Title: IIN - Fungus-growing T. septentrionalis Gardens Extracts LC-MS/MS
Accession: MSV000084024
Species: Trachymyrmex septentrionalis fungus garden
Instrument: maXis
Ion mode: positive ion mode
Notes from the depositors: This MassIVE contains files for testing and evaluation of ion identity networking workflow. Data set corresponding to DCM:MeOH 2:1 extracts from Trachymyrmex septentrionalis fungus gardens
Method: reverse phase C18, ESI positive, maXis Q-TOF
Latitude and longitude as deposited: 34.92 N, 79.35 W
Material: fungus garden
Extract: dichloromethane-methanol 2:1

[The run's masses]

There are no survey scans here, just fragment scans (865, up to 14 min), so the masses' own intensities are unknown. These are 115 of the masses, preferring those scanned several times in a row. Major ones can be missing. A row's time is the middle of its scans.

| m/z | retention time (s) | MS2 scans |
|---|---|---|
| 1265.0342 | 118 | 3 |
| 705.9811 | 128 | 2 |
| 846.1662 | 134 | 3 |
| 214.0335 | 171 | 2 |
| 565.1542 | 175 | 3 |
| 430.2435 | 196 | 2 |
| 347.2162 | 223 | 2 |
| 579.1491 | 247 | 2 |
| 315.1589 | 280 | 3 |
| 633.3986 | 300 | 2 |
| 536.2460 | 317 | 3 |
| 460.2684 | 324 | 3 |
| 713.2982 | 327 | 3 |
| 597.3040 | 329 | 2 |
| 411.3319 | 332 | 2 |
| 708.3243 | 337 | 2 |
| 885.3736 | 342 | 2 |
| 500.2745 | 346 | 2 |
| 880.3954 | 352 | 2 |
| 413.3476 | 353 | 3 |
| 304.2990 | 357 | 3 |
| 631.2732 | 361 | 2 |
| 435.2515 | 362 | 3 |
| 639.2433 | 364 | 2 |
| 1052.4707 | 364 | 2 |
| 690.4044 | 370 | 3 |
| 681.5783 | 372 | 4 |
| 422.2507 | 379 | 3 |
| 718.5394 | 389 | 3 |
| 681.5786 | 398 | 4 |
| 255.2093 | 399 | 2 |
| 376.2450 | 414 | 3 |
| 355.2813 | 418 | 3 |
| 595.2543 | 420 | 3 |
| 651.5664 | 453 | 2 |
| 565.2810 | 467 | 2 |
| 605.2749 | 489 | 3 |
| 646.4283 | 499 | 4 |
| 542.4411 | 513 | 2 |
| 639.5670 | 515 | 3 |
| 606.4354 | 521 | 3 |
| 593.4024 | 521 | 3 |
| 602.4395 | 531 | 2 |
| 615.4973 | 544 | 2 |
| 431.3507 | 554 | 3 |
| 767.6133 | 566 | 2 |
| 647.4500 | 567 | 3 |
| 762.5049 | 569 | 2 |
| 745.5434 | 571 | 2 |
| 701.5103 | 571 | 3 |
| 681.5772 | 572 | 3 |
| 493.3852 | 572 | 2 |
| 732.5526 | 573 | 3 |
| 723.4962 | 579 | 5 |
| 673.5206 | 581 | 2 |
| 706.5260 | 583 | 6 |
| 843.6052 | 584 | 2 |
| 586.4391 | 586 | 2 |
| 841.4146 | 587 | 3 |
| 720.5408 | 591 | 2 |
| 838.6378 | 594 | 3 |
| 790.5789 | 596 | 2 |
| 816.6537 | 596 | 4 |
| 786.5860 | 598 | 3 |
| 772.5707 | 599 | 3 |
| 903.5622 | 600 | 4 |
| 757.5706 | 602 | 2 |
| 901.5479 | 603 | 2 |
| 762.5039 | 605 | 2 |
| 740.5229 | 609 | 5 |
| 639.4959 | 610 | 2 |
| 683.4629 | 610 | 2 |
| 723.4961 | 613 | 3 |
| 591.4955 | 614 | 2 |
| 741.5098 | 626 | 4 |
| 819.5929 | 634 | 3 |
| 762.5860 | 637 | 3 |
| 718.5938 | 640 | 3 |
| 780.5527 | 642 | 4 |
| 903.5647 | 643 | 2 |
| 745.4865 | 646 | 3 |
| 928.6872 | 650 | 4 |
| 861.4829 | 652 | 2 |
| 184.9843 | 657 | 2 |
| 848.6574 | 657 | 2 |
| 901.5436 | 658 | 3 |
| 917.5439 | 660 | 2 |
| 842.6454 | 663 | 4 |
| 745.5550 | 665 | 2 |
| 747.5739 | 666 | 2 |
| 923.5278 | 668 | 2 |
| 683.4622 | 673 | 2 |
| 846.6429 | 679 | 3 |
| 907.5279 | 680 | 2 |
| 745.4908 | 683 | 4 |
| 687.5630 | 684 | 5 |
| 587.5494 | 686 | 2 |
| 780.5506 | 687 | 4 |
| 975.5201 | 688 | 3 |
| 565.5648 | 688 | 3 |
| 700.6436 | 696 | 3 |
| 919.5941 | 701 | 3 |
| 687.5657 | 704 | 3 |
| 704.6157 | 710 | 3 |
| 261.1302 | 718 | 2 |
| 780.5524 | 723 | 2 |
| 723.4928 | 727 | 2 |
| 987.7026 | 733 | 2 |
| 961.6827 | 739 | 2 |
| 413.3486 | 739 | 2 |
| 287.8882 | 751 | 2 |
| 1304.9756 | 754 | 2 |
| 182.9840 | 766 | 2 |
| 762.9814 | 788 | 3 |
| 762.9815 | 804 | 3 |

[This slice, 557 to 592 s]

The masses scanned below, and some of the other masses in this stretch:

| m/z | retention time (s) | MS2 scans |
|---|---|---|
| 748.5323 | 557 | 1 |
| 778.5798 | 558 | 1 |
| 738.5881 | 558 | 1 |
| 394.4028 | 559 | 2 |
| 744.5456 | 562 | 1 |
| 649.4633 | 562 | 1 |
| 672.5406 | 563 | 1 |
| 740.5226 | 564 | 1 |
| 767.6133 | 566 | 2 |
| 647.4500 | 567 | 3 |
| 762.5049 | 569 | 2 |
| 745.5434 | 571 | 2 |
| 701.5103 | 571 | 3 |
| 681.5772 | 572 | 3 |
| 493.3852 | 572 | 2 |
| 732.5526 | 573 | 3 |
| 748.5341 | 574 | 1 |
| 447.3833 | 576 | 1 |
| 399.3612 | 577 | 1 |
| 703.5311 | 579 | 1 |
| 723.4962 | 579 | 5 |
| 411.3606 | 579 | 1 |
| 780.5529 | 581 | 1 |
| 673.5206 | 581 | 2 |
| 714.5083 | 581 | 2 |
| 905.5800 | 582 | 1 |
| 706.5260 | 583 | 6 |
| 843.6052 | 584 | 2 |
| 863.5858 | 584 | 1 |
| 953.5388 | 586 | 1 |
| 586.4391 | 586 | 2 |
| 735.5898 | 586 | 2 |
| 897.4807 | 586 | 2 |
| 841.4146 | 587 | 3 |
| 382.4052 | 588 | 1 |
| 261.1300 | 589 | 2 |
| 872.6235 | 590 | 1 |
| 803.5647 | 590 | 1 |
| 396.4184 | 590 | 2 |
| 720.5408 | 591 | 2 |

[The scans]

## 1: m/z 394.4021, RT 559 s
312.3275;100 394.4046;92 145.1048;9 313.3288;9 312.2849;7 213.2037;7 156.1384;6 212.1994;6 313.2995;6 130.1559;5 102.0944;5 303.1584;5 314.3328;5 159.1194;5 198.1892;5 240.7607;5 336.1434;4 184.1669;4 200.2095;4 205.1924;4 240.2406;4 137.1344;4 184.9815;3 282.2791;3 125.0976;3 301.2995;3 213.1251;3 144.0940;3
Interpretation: Ion formula probably C26H52NO+. A better scan would help confirm this. Confidence 0.80.
Structure candidates for C26H51NO [M+H]+, most likely first:
  2-cyclohexyl-N-ethyl-2-hexyldodecanamide, CCCCCCCCCCC(CCCCCC)(C(=O)NCC)C1CCCCC1, p=10%
  N-octyloctadec-9-enamide, CCCCCCCCC=CCCCCCCCC(=O)NCCCCCCCC, p=5%
  N,N-dibutyloctadec-9-enamide, CCCCCCCCC=CCCCCCCCC(=O)N(CCCC)CCCC, p=4%
  N-butyldocos-13-enamide, CCCCCCCCC=CCCCCCCCCCCCC(=O)NCCCC, p=4%
  not listed, p=77%

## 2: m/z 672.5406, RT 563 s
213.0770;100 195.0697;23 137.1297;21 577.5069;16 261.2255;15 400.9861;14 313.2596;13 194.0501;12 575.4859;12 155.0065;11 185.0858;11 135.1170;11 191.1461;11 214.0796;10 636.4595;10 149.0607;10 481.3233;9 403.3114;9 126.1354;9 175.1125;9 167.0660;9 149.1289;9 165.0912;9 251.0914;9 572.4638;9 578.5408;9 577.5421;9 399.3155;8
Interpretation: Ion formula probably C38H74NO8+. Confidence 0.58.

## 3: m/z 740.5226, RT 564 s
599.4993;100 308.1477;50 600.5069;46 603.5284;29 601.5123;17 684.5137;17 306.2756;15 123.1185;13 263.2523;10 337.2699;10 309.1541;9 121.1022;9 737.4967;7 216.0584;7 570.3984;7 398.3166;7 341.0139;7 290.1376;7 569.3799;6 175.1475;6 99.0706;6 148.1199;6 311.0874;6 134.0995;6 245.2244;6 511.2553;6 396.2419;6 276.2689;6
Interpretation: Fragments are those of a phosphatidylethanolamine. Mass fits PE 36:4, C41H74NO8P, as [M+H]+.

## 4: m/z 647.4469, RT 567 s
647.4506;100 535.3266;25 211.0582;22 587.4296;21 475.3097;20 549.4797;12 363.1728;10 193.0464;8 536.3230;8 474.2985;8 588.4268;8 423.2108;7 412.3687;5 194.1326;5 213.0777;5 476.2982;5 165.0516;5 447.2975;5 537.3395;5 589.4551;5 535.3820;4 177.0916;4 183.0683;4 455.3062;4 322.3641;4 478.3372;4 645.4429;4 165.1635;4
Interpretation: Mass differences fit C2H4O2 to 587.4296. By mass alone: 165.1635 C12H21+.

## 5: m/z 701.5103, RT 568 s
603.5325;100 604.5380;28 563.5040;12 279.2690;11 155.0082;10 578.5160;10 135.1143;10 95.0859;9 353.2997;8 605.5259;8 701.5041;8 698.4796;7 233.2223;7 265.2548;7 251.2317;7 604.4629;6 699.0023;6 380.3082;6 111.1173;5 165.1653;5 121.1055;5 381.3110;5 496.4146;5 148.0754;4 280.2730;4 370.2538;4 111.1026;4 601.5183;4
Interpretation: Likely formula C39H73O8P ([M+H]+, ion C39H74O8P+). Confidence 0.96. Class: Glycerophospholipids.

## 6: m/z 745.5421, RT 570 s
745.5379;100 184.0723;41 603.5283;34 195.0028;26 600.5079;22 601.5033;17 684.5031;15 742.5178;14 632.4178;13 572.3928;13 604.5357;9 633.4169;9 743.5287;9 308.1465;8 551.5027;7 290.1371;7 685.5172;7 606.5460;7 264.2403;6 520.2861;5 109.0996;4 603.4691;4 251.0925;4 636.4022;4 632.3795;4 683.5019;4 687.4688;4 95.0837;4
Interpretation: Mass differences fit C2H4O2 to 685.5172.

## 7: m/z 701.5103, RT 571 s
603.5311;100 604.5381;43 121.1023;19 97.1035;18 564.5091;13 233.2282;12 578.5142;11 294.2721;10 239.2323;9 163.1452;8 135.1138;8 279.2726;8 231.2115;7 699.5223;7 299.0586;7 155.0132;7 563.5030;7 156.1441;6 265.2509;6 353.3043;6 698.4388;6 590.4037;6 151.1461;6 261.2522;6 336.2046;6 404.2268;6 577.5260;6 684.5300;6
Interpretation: Likely formula C39H73O8P ([M+H]+, ion C39H74O8P+). Confidence 0.84. Class: Glycerophospholipids.

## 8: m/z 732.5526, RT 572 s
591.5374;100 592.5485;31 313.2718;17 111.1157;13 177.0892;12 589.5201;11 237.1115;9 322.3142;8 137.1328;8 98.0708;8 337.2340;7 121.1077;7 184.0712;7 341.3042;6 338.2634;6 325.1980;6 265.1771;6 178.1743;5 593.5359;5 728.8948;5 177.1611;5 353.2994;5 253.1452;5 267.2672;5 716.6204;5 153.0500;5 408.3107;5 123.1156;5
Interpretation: Peaks explained: 591.5374 C38H71O4+, 589.5201 C38H69O4+, 313.2718 C19H37O3+, 237.1115 C13H17O4+, 137.1328 C10H17+, 111.1157 C8H15+. Composition C40H79NO8P+; not identified further. Confidence 0.98. Class: Glycerophospholipids.

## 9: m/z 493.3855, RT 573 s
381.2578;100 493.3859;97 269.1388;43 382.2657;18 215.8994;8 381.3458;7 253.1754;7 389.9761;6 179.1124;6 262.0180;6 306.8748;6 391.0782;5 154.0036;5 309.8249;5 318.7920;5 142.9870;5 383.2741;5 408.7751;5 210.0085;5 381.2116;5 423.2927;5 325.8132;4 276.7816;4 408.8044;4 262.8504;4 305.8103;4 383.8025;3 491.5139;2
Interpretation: Likely formula C28H54O5 ([M+Na]+, ion C28H54NaO5+). A better scan would help confirm this. Confidence 0.78.
Structure candidates for C28H54O5 [M+Na]+, most likely first:
  2-ethylhexyl 6-[6-(2-ethylhexoxy)-6-oxohexoxy]hexanoate, CCCCC(CC)COC(=O)CCCCCOCCCCCC(=O)OCC(CC)CCCC, p=17%
  not listed, p=83%

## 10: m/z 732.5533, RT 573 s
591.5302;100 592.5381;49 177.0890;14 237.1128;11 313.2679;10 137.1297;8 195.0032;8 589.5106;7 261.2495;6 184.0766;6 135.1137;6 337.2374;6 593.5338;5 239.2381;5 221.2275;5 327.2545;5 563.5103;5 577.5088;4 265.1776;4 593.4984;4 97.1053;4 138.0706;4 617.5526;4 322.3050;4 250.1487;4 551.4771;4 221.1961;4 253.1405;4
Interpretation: Assigned ions: 592.5381 C34H75NO4P+, 237.1128 C13H17O4+, 184.0766 C12H10NO+. Composition C40H79NO8P+; not identified further. Confidence 0.99. Class: Glycerophospholipids.

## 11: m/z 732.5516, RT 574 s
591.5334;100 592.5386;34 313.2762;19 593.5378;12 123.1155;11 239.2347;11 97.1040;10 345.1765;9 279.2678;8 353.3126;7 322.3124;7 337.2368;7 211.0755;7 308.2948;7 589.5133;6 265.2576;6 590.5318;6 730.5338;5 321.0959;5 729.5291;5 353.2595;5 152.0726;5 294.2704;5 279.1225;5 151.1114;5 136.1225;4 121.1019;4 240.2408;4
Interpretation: Peaks explained: 591.5334 C38H71O4+, 337.2368 C20H33O4+, 322.3124 C21H40NO+, 279.2678 C19H35O+, 239.2347 C16H31O+, 123.1155 C9H15+. phosphatidylethanolamine; PE 35:1; C40H78NO8P; [M+H]+.

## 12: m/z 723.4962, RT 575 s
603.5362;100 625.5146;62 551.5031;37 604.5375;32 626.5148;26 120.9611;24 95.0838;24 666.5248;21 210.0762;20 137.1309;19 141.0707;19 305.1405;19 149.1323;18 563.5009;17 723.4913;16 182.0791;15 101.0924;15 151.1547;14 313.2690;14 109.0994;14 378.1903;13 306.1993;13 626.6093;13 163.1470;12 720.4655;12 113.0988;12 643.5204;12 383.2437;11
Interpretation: A weak lead: PA 36:2, C39H73O8P, [M+Na]+. Another ion of the same compound would help confirm this. Confidence 0.67.

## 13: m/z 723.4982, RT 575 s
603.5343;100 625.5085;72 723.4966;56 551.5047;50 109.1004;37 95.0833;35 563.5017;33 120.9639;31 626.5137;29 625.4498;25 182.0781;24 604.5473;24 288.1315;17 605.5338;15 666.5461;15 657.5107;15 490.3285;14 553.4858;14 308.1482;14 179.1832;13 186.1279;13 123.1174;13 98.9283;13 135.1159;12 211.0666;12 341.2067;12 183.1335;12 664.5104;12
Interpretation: Ion formula probably C39H73NaO8P+. Another ion of the same compound would help confirm this.

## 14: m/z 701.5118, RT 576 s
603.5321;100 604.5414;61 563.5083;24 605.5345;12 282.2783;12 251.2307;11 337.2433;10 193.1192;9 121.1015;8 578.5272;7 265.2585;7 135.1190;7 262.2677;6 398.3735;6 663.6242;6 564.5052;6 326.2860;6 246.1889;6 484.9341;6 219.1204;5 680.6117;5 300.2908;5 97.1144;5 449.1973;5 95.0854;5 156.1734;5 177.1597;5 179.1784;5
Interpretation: Fragments: 603.5321 C39H71O4+, 179.1784 C13H23+, 121.1015 C9H13+, 95.0854 C7H11+. Likely formula C39H73O8P ([M+H]+, ion C39H74O8P+). Confidence 0.88. Class: Glycerophospholipids.

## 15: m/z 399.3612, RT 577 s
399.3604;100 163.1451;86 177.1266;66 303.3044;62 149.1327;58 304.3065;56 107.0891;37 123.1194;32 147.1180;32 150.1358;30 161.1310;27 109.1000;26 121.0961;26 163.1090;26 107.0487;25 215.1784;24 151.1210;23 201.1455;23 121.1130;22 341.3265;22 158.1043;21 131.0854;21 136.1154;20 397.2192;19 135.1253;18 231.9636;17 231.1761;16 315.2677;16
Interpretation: Ion formula probably C28H47O+. Much of the strong signal is not assigned to this ion.

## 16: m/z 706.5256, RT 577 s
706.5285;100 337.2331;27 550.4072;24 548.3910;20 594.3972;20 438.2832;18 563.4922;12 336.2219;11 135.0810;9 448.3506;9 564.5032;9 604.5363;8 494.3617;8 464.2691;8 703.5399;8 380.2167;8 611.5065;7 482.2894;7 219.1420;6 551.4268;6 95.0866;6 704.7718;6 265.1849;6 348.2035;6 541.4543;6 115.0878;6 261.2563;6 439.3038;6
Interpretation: By mass alone: 115.0878 C5H11N2O+, 95.0866 C7H11+.

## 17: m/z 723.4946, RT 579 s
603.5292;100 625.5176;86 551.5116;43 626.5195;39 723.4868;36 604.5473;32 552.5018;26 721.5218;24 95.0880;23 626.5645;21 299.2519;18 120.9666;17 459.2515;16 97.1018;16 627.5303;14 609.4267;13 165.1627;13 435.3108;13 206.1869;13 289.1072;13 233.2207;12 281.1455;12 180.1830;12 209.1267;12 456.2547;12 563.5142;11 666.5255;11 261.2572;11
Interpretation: Probably PA 36:2, C39H73O8P, as [M+Na]+. Confidence 0.75.

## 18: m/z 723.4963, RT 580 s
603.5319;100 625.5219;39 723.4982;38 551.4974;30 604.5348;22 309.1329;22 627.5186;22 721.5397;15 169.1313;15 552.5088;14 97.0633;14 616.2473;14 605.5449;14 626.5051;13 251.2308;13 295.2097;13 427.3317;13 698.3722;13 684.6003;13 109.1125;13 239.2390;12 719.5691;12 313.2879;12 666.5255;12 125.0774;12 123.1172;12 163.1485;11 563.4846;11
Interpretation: Ion formula probably C39H73NaO8P+. A better scan would help confirm this.

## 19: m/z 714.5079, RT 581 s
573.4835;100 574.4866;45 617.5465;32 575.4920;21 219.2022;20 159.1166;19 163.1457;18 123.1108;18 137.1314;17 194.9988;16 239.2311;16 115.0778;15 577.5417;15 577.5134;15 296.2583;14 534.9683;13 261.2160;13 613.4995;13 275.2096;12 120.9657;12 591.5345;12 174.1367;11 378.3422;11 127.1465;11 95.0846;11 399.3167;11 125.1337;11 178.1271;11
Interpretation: Level 3: PE 34:3 | C39H72NO8P | [M+H]+. Sum composition; the individual chains are not resolved.

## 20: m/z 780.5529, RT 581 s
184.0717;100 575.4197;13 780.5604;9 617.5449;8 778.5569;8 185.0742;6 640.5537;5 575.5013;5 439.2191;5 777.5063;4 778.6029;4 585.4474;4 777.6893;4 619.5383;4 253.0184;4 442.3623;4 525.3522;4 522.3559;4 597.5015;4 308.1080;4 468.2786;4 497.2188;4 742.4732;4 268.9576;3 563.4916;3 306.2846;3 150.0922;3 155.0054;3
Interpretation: Assigned ions: 575.5013 C37H67O4+, 575.4197 C35H60O4P+, 184.0717 C5H15NO4P+. Likely formula C44H78NO8P ([M+H]+, ion C44H79NO8P+). Confidence 0.81. Class: Glycerophospholipids.

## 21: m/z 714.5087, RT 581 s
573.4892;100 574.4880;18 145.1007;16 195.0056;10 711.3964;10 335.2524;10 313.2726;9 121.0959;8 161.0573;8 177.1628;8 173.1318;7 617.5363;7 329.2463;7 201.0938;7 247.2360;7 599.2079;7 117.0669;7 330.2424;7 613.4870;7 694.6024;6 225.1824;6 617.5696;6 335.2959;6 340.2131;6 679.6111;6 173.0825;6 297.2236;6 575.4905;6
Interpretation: PE 34:3, C39H72NO8P, [M+H]+; phosphatidylethanolamine by its class-specific fragments. Sum composition; the individual chains are not resolved.

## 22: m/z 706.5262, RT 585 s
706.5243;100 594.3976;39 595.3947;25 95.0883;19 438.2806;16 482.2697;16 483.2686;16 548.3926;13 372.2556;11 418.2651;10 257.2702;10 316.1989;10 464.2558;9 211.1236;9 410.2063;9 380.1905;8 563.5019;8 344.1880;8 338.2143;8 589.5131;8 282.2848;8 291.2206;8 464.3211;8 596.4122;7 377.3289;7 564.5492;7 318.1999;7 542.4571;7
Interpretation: Unassigned.

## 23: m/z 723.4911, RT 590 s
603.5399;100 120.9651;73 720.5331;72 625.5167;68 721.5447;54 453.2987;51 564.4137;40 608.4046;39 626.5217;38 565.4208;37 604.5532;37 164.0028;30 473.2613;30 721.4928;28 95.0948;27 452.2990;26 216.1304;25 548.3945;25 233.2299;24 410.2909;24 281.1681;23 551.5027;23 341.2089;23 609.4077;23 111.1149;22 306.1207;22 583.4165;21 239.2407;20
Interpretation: Ion formula probably C39H73NaO8P+. A better scan would help confirm this.

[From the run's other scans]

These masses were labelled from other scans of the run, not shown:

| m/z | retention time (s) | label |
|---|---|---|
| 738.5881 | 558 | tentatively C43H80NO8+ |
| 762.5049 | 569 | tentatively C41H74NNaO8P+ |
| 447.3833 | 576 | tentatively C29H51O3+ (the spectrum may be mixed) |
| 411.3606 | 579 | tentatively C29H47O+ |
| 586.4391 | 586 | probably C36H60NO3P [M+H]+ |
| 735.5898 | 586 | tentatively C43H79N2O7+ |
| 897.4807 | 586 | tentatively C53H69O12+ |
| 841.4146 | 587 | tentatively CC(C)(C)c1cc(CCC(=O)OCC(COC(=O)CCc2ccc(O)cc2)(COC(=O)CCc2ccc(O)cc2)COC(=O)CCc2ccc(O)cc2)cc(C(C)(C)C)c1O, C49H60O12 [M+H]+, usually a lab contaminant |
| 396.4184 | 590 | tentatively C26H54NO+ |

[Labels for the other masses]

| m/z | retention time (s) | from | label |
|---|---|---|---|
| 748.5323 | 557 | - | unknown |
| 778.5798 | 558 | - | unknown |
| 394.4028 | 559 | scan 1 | tentatively C26H52NO+ |
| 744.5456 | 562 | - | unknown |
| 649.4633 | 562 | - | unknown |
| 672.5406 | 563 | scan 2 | tentatively C38H74NO8+ |
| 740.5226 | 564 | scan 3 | PE 36:4, C41H74NO8P [M+H]+ |
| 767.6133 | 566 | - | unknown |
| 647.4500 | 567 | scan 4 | unknown |
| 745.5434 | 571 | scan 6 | unknown |
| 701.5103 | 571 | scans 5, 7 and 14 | probably C39H73O8P [M+H]+ |
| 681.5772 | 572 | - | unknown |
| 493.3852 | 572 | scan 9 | probably C28H54O5 [M+Na]+ |
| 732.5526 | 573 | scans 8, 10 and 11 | PE 35:1, C40H78NO8P [M+H]+ |
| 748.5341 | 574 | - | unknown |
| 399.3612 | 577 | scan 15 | tentatively C28H47O+ (the spectrum may be mixed) |
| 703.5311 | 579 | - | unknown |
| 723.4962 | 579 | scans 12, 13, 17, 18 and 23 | likely PA 36:2, C39H73O8P [M+Na]+ |
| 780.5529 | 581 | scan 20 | probably C44H78NO8P [M+H]+ |
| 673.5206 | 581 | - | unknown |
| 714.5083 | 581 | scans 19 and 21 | PE 34:3, C39H72NO8P [M+H]+ |
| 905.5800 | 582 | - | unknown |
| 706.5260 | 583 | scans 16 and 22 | unknown |
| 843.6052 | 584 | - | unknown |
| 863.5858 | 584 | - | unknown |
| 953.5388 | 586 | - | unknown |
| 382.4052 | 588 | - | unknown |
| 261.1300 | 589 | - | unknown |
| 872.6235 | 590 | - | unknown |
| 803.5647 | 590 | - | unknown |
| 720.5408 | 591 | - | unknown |